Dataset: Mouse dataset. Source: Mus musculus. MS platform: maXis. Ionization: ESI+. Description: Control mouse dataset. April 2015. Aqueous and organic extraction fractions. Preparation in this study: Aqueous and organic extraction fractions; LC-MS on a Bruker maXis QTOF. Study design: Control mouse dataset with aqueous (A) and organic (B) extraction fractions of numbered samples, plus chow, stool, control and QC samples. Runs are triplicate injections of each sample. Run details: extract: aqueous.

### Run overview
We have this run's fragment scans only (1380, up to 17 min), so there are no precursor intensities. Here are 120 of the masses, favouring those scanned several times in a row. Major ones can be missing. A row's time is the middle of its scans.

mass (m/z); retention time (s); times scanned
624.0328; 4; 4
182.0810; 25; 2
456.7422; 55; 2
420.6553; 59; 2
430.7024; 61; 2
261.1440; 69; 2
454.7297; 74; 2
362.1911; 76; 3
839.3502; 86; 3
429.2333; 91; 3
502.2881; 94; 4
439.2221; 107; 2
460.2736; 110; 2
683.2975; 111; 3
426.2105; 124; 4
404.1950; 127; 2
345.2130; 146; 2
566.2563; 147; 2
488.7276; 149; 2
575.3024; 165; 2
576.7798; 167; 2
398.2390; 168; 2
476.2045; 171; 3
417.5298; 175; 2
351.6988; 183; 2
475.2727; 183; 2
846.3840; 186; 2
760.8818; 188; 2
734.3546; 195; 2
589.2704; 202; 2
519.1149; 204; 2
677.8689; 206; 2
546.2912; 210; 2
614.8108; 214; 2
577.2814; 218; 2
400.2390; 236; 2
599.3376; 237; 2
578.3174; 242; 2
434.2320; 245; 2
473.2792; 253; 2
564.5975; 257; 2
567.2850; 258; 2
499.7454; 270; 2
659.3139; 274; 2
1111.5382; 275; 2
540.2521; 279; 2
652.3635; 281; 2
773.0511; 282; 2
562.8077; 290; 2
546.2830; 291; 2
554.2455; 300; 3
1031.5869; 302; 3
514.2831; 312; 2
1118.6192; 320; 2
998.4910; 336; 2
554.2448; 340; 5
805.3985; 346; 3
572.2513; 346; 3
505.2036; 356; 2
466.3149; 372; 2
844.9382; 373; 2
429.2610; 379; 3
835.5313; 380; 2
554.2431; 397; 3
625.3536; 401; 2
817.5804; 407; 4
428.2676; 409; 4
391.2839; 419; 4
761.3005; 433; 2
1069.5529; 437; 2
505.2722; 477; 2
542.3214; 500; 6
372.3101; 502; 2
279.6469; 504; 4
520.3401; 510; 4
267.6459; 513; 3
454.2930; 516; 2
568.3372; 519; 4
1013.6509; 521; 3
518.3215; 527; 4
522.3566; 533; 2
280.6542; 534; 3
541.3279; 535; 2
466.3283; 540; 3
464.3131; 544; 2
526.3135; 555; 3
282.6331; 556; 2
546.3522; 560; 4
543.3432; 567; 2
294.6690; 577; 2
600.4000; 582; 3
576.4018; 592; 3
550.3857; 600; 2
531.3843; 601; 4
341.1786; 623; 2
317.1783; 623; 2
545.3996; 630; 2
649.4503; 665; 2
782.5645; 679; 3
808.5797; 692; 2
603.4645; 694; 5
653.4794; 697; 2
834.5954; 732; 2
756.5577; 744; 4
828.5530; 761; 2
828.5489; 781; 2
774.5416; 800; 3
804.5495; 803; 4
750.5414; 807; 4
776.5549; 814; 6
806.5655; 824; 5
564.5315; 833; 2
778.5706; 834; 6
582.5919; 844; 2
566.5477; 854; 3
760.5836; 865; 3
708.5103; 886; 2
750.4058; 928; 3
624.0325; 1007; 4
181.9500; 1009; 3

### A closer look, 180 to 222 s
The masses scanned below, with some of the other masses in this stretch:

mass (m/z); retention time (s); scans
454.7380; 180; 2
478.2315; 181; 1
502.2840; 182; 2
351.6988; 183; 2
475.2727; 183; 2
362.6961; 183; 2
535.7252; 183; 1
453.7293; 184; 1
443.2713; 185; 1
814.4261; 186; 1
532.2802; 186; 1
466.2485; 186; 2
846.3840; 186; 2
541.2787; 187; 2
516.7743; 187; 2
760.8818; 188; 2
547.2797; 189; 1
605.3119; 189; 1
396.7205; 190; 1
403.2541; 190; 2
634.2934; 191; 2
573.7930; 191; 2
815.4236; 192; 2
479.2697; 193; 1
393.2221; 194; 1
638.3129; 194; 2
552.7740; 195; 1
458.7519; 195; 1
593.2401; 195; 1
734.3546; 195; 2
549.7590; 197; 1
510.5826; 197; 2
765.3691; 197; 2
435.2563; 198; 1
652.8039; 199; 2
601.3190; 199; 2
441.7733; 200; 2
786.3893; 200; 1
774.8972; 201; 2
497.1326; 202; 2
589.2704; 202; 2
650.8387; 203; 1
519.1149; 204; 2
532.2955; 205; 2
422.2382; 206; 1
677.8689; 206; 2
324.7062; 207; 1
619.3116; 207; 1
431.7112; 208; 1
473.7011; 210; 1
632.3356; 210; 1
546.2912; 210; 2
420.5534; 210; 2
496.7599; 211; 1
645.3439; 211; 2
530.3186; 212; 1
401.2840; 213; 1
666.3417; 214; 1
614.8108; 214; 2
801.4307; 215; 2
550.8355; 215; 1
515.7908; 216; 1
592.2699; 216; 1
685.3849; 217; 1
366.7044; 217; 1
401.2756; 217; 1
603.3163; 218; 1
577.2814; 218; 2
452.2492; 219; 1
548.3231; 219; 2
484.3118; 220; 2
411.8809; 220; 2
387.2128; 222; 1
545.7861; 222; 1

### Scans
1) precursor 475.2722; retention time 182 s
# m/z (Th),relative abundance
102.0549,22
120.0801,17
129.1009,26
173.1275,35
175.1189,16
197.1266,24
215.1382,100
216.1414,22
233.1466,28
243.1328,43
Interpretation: Small ions: 102.0549 C4H8NO2+. Formula: undetermined. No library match.

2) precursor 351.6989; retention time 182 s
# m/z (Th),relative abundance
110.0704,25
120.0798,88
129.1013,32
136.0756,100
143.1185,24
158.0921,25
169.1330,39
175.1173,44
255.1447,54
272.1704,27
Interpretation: Formula: undetermined. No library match.

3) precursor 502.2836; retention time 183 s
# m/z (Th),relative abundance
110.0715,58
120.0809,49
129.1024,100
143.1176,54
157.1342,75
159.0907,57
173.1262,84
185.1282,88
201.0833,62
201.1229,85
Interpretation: Formula: undetermined. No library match.

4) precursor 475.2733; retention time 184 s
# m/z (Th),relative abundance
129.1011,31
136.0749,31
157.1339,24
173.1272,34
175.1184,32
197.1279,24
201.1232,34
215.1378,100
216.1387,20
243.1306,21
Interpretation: Formula: undetermined. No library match.

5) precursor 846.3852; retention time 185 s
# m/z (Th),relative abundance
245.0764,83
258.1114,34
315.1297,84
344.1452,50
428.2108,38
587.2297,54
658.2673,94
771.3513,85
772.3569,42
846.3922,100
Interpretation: Best ion formula, uncertain: C34H56N9O16+.
Peaks: 771.3513 C32H51N8O14+ loss of C2H5NO2 | 846.3922 C34H56N9O16+ (precursor)

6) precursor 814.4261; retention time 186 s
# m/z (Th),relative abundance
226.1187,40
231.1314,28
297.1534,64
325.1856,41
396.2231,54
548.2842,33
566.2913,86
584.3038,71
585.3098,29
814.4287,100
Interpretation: Formula: undetermined. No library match.

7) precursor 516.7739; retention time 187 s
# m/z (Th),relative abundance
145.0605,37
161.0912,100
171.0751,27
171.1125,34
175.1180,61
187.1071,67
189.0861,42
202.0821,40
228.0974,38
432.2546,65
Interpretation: Small ions: 161.0912 C6H13N2O3+. Formula: undetermined. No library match.

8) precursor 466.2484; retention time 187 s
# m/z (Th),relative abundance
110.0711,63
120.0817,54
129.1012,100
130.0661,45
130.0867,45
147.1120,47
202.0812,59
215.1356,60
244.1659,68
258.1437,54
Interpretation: Small ions: 147.1120 C6H15N2O2+. Formula: undetermined. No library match.

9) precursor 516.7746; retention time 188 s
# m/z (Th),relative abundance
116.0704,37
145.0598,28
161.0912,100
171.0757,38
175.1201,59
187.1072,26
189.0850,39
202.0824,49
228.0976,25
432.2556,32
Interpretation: Small ions: 161.0912 C6H13N2O3+, 145.0598 C5H9N2O3+, 116.0704 C5H10NO2+. Formula: undetermined. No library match.

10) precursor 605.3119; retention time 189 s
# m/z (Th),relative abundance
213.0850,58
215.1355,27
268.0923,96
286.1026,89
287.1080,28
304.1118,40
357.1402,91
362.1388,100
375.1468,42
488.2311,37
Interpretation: Best ion formula, uncertain: C25H45N6O11+. Another ion of the same compound would help confirm this.
Peaks: 268.0923 C11H14N3O5+ | 286.1026 C11H16N3O6+ | 362.1388 C10H24N3O11+ | 375.1468 C9H23N6O10+ | 488.2311 C20H34N5O9+

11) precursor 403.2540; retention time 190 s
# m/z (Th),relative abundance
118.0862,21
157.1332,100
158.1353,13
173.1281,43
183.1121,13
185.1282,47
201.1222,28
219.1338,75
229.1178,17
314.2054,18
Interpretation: C18H35N4O6+; most likely C18H34N4O6 as [M+H]+. No structure assigned. Class: Polypeptides.
Possible structures for C18H34N4O6 [M+H]+ (probability): CC(C)CC(NC(=O)C(C)N)C(=O)NC(C(=O)NC(C(=O)O)C(C)C)C(C)O (in silico), p=8% | CCC(C)C(NC(=O)C(C)N)C(=O)NC(C(=O)NC(C(=O)O)C(C)C)C(C)O (in silico), p=4% | other, p=88%
Peaks: 118.0862 C5H12NO2+ | 157.1332 C8H17N2O+ | 173.1281 C8H17N2O2+ | 183.1121 C9H15N2O2+ | 185.1282 C9H17N2O2+ | 201.1222 C9H17N2O3+ | 219.1338 C9H19N2O4+ | 229.1178 C10H17N2O4+ | 314.2054 C15H28N3O4+ loss of C3H7NO2

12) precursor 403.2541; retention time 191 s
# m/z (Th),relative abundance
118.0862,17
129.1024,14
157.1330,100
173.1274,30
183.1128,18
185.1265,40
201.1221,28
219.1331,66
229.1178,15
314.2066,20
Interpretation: C18H35N4O6+; most likely C18H34N4O6 as [M+H]+. No structure assigned.
Possible structures for C18H34N4O6 [M+H]+ (probability): CC(C)CC(NC(=O)C(C)N)C(=O)NC(C(=O)NC(C(=O)O)C(C)C)C(C)O (in silico), p=8% | CCC(C)C(NC(=O)C(C)N)C(=O)NC(C(=O)NC(C(=O)O)C(C)C)C(C)O (in silico), p=4% | other, p=88%
Peaks: 118.0862 C5H12NO2+ | 157.1330 C8H17N2O+ | 173.1274 C8H17N2O2+ | 183.1128 C9H15N2O2+ | 201.1221 C9H17N2O3+ | 219.1331 C9H19N2O4+ | 229.1178 C10H17N2O4+ | 314.2066 C15H28N3O4+ loss of C3H7NO2

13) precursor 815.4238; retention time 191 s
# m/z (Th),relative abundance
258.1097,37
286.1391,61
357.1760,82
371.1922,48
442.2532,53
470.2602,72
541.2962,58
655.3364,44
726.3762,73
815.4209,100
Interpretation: Best ion formula, uncertain: C34H59N10O13+.
Peaks: 726.3762 C31H52N9O11+ loss of C3H7NO2 | 815.4209 C34H59N10O13+ (precursor)

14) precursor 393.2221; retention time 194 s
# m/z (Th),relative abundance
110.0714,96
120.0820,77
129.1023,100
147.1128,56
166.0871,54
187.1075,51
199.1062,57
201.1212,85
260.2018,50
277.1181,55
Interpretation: Best ion formula, uncertain: C20H30N3O5+. The selected precursor is its M+1 isotope peak.

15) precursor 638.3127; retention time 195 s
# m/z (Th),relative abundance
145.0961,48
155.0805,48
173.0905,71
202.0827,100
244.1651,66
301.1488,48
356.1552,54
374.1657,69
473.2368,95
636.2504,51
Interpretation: Small ions: 145.0961 C6H13N2O2+. Formula: undetermined. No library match.

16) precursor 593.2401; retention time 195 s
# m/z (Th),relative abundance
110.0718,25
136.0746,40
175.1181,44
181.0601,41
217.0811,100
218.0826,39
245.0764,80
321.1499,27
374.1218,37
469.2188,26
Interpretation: Formula: undetermined. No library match.

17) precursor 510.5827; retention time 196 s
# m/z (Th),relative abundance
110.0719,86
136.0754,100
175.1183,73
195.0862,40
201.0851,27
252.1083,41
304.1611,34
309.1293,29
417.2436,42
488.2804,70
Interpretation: Formula: undetermined. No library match.

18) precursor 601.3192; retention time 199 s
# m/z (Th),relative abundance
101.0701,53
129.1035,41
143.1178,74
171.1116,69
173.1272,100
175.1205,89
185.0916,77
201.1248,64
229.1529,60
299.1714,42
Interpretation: Small ions: 101.0701 C4H9N2O+. Formula: undetermined. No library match.

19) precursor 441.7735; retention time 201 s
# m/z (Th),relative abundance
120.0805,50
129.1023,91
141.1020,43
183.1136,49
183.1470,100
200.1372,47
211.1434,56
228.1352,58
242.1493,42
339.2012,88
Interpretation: Formula: undetermined. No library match.

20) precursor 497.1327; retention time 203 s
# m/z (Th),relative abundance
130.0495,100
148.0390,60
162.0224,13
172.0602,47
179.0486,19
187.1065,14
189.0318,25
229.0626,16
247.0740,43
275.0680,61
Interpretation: C20H25N4O9S+; most likely C20H24N4O9S as [M+H]+. No structure assigned. Class: Carboxylic acids and derivatives.
Possible structures for C20H24N4O9S [M+H]+ (probability): CC(=O)NC(CCC(=O)NC(CSC(=O)c1ccccc1NC=O)C(=O)NCC(=O)O)C(=O)O (in silico), p=10% | other, p=90%
Peaks: 130.0495 C5H8NO3+ | 148.0390 C8H6NO2+ | 162.0224 C5H8NO3S+ | 172.0602 C7H10NO4+ | 187.1065 C8H15N2O3+

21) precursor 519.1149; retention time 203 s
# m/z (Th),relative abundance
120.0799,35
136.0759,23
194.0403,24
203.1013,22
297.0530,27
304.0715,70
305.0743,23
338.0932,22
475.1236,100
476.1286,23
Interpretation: Comes out with scan 20, and together they fit one molecule, C20H24N4O9S, as [M+H]+ there and [M+Na]+ here. The ion is then C20H24N4NaO9S+.
Peaks: 136.0759 C8H10NO+ | 194.0403 C4H8N3O6+ | 475.1236 C19H24N4NaO7S+ loss of CO2

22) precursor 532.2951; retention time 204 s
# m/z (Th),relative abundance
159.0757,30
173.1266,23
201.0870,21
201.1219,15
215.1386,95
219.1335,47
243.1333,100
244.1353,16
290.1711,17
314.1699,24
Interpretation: C23H42N5O9+; most likely C23H41N5O9 as [M+H]+. No structure assigned. Class: Carboxylic acids and derivatives.
Possible structures for C23H41N5O9 [M+H]+ (probability): CCC(C)C(N)C(=O)NC(CCC(=O)O)C(=O)NC(C)C(=O)NC(CO)C(=O)NC(CC(C)C)C(=O)O (in silico), p=8% | CCC(C)C(N)C(=O)NC(CCC(=O)O)C(=O)NC(C)C(=O)NC(CO)C(=O)NC(C(=O)O)C(C)CC (in silico), p=4% | other, p=88%
Peaks: 159.0757 C6H11N2O3+ | 201.0870 C8H13N2O4+ | 215.1386 C10H19N2O3+ | 219.1335 C9H19N2O4+ | 243.1333 C11H19N2O4+ | 290.1711 C12H24N3O5+

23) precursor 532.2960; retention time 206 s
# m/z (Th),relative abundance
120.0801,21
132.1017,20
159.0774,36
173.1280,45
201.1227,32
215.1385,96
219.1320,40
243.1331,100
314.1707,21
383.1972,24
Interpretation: C23H42N5O9+; most likely C23H41N5O9 as [M+H]+. No structure assigned.
Possible structures for C23H41N5O9 [M+H]+ (probability): CCC(C)C(N)C(=O)NC(CCC(=O)O)C(=O)NC(C)C(=O)NC(CO)C(=O)NC(CC(C)C)C(=O)O (in silico), p=8% | CCC(C)C(N)C(=O)NC(CCC(=O)O)C(=O)NC(C)C(=O)NC(CO)C(=O)NC(C(=O)O)C(C)CC (in silico), p=4% | other, p=88%
Peaks: 132.1017 C6H14NO2+ | 159.0774 C6H11N2O3+ | 173.1280 C8H17N2O2+ | 201.1227 C9H17N2O3+ | 215.1385 C10H19N2O3+ | 243.1331 C11H19N2O4+ | 314.1707 C14H24N3O5+ | 383.1972 C22H27N2O4+

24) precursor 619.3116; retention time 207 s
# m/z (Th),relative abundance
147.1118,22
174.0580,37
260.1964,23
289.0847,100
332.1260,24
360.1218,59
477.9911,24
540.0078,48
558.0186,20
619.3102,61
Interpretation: C26H47N6O9S+; most likely C26H46N6O9S as [M+H]+. No structure assigned.
Peaks: 147.1118 C6H15N2O2+ | 174.0580 C7H12NO2S+ | 260.1964 C12H26N3O3+ | 619.3102 C26H47N6O9S+ (precursor)

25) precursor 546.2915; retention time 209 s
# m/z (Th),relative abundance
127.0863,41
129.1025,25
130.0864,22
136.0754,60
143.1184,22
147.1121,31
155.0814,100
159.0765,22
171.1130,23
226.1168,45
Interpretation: Formula: undetermined. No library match.

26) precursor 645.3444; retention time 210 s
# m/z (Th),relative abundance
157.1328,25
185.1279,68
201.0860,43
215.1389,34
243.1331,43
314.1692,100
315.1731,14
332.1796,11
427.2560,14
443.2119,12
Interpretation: C28H49N6O11+; most likely C28H48N6O11 as [M+H]+. No structure assigned.
Peaks: 157.1328 C8H17N2O+ | 185.1279 C9H17N2O2+ | 201.0860 C8H13N2O4+ | 215.1389 C10H19N2O3+

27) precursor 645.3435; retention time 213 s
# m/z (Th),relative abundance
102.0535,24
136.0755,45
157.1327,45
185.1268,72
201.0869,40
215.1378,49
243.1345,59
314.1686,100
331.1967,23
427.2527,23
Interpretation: C28H49N6O11+; most likely C28H48N6O11 as [M+H]+. No structure assigned. A better scan would help confirm this.
Peaks: 136.0755 C8H10NO+ | 157.1327 C8H17N2O+ | 215.1378 C10H19N2O3+

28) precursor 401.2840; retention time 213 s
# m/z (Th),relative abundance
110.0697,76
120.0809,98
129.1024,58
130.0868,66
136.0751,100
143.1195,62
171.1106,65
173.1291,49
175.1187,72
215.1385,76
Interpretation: Formula: undetermined. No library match.

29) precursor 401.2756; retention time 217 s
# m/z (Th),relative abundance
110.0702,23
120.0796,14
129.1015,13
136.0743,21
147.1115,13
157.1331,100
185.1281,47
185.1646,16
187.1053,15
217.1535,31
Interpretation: Small ions: 147.1115 C6H15N2O2+. Formula: undetermined. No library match.

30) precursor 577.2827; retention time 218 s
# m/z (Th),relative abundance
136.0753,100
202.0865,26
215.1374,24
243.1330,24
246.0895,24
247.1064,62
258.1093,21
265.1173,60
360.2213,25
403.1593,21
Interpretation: Formula: undetermined. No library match.

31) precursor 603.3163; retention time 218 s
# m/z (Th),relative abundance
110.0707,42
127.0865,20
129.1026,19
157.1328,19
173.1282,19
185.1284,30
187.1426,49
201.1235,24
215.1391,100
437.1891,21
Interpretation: Formula: undetermined. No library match.

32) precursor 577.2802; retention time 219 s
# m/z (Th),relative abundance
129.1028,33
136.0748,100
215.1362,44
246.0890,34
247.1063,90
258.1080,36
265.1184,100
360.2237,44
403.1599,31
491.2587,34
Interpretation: Formula: undetermined. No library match.

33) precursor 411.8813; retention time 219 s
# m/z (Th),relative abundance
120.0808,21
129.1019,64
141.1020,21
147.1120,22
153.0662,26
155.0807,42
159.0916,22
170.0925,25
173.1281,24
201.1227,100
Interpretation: Small ions: 147.1120 C6H15N2O2+. Formula: undetermined. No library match.

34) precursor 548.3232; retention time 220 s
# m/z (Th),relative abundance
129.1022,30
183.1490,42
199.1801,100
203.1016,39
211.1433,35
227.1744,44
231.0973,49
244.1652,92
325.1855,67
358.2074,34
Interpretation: Formula: undetermined. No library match.

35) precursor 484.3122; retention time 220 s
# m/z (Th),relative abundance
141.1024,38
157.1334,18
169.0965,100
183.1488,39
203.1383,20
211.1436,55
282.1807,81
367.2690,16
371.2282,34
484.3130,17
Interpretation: C23H42N5O6+; most likely C23H41N5O6 as [M+H]+. No structure assigned.
Peaks: 141.1024 C7H13N2O+ | 157.1334 C8H17N2O+ | 169.0965 C8H13N2O2+ | 183.1488 C10H19N2O+ | 203.1383 C9H19N2O3+ | 211.1436 C11H19N2O2+ | 282.1807 C14H24N3O3+ | 367.2690 C19H35N4O3+ | 371.2282 C17H31N4O5+ | 484.3130 C23H42N5O6+ (precursor)

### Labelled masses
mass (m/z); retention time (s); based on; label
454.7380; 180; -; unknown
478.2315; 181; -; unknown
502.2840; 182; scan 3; unknown
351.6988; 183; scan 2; unknown
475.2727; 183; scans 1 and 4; unknown
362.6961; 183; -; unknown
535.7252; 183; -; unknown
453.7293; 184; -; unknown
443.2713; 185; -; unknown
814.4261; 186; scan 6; unknown
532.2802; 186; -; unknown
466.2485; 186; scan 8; unknown
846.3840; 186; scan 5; tentatively C34H56N9O16+
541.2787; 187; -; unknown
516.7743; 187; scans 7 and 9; unknown
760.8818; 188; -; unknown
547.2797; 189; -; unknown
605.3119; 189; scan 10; tentatively C25H45N6O11+
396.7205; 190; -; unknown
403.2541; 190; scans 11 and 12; probably C18H34N4O6 [M+H]+
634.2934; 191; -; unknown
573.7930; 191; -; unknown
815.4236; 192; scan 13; tentatively C34H59N10O13+
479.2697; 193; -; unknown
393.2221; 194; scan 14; perhaps an isotope peak of C20H30N3O5+
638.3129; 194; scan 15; unknown
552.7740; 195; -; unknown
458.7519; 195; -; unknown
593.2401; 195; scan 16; unknown
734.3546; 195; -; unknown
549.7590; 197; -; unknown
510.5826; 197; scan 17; unknown
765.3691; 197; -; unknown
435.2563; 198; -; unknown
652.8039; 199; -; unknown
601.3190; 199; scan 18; unknown
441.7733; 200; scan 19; unknown
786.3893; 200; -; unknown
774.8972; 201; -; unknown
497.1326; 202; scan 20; probably C20H24N4O9S [M+H]+
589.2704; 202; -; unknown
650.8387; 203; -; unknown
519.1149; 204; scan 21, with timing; probably [M+Na]+ of the molecule that gives 497.1326 (C20H24N4O9S)
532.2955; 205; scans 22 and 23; probably C23H41N5O9 [M+H]+
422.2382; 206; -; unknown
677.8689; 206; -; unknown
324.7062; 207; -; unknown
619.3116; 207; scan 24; probably C26H46N6O9S [M+H]+
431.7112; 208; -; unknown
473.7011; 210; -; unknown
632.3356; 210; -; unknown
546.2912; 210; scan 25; unknown
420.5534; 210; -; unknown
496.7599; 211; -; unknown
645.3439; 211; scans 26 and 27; probably C28H48N6O11 [M+H]+
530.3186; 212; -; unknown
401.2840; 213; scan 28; unknown
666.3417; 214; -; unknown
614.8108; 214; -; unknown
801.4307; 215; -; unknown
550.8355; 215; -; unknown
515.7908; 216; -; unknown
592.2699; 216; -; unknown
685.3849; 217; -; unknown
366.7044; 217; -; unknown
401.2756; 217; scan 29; unknown
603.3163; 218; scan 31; unknown
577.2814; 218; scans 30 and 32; unknown
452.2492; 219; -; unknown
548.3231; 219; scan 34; unknown
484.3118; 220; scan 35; probably C23H41N5O6 [M+H]+
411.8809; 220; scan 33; unknown
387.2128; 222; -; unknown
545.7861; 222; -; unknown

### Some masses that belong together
- At 202 s, 2 masses probably come from one molecule, C20H24N4O9S: 497.1326 [M+H]+ and 519.1149 [M+Na]+.